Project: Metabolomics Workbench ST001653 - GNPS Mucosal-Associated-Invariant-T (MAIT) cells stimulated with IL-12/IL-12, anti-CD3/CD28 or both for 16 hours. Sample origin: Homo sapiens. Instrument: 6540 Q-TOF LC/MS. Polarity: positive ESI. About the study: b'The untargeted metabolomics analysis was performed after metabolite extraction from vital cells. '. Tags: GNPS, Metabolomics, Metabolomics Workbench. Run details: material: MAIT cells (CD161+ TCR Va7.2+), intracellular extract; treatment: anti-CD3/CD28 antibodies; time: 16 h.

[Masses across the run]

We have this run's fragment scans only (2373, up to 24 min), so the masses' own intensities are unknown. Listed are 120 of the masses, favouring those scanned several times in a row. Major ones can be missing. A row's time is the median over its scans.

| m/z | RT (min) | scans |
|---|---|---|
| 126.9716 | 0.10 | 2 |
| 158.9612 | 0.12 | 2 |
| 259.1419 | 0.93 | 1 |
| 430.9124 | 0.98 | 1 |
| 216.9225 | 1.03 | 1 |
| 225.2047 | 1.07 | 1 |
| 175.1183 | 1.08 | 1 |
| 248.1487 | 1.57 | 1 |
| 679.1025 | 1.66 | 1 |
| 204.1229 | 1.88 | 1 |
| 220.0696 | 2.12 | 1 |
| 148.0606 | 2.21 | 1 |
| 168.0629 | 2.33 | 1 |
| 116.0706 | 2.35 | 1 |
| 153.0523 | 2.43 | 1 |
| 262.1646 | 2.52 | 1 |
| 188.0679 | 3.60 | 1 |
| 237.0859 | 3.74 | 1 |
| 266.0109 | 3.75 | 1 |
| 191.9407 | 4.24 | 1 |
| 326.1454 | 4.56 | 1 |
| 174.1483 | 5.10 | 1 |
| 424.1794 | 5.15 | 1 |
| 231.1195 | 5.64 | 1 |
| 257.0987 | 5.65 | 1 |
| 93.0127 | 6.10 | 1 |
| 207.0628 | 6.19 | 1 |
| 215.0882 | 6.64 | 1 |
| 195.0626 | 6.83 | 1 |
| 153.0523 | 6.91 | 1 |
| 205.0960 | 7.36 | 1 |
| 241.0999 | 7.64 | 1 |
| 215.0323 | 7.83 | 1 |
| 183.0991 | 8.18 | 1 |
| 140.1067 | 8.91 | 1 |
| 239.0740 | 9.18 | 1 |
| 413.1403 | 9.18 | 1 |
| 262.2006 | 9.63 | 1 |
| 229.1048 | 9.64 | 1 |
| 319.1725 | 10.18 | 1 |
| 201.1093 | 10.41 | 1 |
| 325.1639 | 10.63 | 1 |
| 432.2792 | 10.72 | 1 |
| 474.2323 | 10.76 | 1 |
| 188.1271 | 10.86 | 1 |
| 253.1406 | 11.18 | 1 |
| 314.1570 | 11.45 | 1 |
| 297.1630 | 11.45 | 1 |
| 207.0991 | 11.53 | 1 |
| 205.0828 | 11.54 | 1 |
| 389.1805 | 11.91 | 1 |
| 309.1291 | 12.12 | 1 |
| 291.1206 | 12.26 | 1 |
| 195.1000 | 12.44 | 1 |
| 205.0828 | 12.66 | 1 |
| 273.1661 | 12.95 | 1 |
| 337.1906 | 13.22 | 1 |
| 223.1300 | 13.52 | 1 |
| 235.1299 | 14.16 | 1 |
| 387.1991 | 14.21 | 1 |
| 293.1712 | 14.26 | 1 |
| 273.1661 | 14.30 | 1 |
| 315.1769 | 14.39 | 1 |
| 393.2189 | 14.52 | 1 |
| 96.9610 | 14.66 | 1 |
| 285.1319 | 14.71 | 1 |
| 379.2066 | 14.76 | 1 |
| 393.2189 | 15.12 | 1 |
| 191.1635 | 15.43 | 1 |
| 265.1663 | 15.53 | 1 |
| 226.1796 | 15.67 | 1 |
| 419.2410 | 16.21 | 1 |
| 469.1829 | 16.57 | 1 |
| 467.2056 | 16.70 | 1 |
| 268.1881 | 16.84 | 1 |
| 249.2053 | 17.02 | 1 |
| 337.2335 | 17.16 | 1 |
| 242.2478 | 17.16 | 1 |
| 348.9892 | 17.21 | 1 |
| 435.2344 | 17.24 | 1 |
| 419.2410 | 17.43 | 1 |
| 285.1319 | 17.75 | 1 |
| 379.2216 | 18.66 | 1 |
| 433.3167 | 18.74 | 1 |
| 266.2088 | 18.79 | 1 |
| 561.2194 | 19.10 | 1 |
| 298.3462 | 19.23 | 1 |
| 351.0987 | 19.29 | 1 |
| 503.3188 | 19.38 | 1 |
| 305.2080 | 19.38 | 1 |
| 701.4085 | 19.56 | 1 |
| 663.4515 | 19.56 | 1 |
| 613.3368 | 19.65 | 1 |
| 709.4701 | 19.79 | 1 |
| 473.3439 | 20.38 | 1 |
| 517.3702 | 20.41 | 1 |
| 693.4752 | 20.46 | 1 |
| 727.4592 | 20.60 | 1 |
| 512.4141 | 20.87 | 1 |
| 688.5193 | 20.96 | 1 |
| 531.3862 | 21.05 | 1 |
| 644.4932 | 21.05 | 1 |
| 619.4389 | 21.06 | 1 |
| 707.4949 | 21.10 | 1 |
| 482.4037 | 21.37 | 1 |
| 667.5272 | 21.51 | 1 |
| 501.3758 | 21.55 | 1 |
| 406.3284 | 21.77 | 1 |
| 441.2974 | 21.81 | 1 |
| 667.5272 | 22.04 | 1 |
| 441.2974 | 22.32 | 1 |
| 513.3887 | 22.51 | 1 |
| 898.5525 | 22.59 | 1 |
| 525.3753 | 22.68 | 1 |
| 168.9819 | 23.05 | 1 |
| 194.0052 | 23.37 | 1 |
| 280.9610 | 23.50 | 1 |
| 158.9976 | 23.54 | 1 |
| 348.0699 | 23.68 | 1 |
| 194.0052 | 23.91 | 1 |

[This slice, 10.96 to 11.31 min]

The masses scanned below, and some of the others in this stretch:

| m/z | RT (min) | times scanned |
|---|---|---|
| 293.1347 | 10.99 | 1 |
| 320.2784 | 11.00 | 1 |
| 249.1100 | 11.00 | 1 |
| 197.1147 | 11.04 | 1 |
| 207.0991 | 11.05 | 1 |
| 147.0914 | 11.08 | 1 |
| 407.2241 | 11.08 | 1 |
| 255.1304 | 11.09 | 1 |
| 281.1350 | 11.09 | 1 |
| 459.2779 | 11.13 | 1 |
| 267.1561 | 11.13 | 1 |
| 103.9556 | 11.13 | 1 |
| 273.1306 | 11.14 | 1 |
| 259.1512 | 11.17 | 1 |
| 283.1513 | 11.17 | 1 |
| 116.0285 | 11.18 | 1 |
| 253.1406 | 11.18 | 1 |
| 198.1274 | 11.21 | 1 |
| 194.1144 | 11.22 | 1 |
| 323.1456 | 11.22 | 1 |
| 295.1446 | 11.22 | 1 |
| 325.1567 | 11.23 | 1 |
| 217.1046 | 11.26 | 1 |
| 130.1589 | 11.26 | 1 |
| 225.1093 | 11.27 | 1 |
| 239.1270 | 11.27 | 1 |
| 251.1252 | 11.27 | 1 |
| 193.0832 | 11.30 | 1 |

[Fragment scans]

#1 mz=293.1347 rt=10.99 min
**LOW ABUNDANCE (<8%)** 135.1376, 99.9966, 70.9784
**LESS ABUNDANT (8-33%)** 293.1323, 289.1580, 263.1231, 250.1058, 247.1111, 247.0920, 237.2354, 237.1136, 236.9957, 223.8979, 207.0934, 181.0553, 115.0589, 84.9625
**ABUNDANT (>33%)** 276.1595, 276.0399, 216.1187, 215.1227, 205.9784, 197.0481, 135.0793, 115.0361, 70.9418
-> Neutral losses: CH2O to 263.1231, C2H6O to 247.0920.

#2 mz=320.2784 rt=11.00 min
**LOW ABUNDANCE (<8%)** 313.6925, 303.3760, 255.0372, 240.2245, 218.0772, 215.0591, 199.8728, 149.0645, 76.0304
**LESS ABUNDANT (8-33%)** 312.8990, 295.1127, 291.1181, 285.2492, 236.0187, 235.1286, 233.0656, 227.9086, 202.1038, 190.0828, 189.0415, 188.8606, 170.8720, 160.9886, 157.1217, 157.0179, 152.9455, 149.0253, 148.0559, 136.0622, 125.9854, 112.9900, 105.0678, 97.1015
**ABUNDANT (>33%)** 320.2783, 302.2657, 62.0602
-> Fragments with one fitting formula: 97.1015 C7H13+, 62.0602 C2H8NO+.

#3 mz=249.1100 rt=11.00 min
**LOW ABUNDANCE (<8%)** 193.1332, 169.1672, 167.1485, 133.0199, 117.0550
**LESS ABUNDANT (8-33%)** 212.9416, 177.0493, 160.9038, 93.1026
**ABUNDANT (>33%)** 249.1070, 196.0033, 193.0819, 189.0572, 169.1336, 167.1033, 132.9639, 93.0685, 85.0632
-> Fragments with one fitting formula: 169.1336 C9H17N2O+, 117.0550 C5H9O3+.

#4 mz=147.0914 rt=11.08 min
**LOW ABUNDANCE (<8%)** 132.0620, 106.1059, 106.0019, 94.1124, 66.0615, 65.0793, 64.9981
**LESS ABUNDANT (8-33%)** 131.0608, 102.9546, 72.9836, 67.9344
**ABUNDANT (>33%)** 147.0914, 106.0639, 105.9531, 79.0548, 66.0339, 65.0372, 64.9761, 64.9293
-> Best ion formula, uncertain: C9H11N2+. This scan alone may not settle the call.

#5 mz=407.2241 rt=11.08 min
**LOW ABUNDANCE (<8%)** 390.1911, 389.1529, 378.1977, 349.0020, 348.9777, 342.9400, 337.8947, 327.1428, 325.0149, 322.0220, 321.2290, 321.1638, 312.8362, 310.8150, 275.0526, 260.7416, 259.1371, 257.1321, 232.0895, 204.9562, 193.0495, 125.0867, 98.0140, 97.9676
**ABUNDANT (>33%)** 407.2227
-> Best ion formula, uncertain: C17H36NaO9+. Another ion of the same compound would help confirm this.

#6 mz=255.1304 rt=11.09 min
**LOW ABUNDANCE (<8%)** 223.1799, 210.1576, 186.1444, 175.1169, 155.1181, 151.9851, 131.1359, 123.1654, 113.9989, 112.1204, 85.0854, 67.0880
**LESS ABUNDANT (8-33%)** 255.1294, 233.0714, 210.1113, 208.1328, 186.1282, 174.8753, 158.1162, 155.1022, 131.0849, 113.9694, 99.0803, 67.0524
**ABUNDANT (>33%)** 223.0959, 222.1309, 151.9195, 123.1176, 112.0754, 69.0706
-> Fragments with one fitting formula: 69.0706 C5H9+.

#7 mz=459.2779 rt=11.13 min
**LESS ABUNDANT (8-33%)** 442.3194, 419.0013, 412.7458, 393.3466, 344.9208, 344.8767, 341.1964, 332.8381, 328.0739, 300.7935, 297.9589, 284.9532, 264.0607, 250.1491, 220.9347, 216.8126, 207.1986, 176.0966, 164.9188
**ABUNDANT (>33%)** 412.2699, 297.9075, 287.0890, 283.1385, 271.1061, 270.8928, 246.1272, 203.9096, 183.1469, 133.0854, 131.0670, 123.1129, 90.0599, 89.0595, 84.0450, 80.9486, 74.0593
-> Best ion formula, uncertain: C20H43O11+. This scan alone may not settle the call. Much of the strong signal is not assigned to this ion.

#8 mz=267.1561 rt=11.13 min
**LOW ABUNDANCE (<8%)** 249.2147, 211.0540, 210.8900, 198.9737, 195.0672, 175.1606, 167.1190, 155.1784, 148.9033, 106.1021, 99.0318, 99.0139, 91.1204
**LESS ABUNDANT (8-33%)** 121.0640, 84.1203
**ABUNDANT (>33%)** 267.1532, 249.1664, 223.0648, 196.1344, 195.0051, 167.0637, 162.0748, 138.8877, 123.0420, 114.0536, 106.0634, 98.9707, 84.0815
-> Fragments with one fitting formula: 155.1784 C11H23+, 84.0815 C5H10N+.

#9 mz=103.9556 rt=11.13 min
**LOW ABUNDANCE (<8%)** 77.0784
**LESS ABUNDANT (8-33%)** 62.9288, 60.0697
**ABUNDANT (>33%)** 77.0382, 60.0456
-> Reads as inorganic or metal-containing ion. This scan alone may not settle the call.

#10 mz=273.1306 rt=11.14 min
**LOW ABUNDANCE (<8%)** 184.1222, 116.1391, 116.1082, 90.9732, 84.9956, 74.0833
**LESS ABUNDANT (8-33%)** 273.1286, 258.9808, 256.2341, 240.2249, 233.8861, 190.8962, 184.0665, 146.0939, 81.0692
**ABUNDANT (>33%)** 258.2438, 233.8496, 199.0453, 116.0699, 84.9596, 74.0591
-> Fragments with one fitting formula: 116.0699 C5H10NO2+, 81.0692 C6H9+, 74.0591 C3H8NO+.

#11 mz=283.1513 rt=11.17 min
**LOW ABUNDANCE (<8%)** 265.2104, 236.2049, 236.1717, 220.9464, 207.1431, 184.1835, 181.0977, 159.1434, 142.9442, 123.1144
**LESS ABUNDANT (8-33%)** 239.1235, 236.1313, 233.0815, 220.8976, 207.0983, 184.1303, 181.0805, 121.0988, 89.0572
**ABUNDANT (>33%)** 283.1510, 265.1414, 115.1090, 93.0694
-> Best ion formula, uncertain: C13H24NaO5+.

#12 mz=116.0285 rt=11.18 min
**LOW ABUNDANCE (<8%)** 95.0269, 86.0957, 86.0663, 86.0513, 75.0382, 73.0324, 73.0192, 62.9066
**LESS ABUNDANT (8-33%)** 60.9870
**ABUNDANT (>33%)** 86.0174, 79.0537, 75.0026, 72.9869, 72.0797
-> Neutral losses: CH2O to 86.0174.

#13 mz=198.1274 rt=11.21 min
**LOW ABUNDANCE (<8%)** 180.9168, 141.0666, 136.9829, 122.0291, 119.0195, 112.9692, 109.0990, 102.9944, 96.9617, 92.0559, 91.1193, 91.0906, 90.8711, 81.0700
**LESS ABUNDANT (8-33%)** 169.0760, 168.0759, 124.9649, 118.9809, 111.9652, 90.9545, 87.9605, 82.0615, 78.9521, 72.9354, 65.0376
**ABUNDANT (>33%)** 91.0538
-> Composition C14H16N+; not identified further. Class: Benzene and substituted derivatives.
Peaks: 91.0538 C7H7+; 81.0700 C6H9+; 65.0376 C5H5+

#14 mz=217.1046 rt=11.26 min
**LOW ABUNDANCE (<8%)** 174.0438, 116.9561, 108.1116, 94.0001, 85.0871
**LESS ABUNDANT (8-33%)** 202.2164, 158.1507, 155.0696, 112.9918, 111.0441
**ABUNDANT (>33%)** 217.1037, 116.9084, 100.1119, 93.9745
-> Unknown.

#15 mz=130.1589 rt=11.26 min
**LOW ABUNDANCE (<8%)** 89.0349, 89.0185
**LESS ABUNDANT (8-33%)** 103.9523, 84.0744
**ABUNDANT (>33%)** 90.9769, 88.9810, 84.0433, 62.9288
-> Composition C8H20N+; not identified further. This scan alone may not settle the call. Much of the strong signal is not assigned to this ion.

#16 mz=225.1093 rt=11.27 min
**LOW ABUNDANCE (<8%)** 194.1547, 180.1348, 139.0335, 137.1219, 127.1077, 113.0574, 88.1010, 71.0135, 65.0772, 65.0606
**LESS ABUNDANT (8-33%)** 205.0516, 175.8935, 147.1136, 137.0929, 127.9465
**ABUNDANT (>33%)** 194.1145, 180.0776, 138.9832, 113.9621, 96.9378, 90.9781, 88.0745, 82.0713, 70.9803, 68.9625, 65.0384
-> Fragments with one fitting formula: 71.0135 C3H3O2+.

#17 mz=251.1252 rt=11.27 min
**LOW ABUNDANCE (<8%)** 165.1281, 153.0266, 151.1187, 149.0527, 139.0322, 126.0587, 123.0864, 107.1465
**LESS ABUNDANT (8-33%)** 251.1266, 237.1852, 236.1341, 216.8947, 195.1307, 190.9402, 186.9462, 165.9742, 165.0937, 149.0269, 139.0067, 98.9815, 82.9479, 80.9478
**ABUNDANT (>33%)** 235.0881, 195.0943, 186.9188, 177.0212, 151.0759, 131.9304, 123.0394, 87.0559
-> Best ion formula, uncertain: C12H20NaO4+. This spectrum alone may not be enough to confirm it. Much of the strong signal is not assigned to this ion.

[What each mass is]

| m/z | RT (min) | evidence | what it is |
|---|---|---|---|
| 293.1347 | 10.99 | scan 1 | unlabelled |
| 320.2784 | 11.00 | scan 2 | unlabelled |
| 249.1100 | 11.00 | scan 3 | unlabelled |
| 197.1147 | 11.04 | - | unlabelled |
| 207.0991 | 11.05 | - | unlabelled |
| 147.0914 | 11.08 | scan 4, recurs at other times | tentatively C9H11N2+ (perhaps background, or a peak's tail) |
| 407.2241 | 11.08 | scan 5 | tentatively C17H36NaO9+ |
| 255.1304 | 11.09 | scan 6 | unlabelled |
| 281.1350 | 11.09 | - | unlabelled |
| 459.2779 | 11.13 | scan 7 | tentatively C20H43O11+ (the spectrum may be mixed) |
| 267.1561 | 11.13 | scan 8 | unlabelled |
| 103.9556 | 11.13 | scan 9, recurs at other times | probably an inorganic or metal-containing ion (perhaps background, or a peak's tail) |
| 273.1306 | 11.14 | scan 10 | unlabelled |
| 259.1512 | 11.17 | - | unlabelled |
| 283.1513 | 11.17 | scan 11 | tentatively C13H24NaO5+ |
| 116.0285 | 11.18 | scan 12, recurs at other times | unlabelled (perhaps background, or a peak's tail) |
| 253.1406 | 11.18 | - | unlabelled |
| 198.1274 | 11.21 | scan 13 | C14H16N+ |
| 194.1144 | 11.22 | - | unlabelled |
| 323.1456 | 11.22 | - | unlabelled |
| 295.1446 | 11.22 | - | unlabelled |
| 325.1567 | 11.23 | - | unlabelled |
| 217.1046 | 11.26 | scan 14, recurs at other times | unlabelled (perhaps background, or a peak's tail) |
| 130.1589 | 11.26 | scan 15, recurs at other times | probably C8H20N+ (the spectrum may be mixed) (perhaps background, or a peak's tail) |
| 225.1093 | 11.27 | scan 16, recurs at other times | unlabelled (perhaps background, or a peak's tail) |
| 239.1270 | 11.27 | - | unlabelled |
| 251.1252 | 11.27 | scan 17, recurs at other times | tentatively C12H20NaO4+ (the spectrum may be mixed) (perhaps background, or a peak's tail) |
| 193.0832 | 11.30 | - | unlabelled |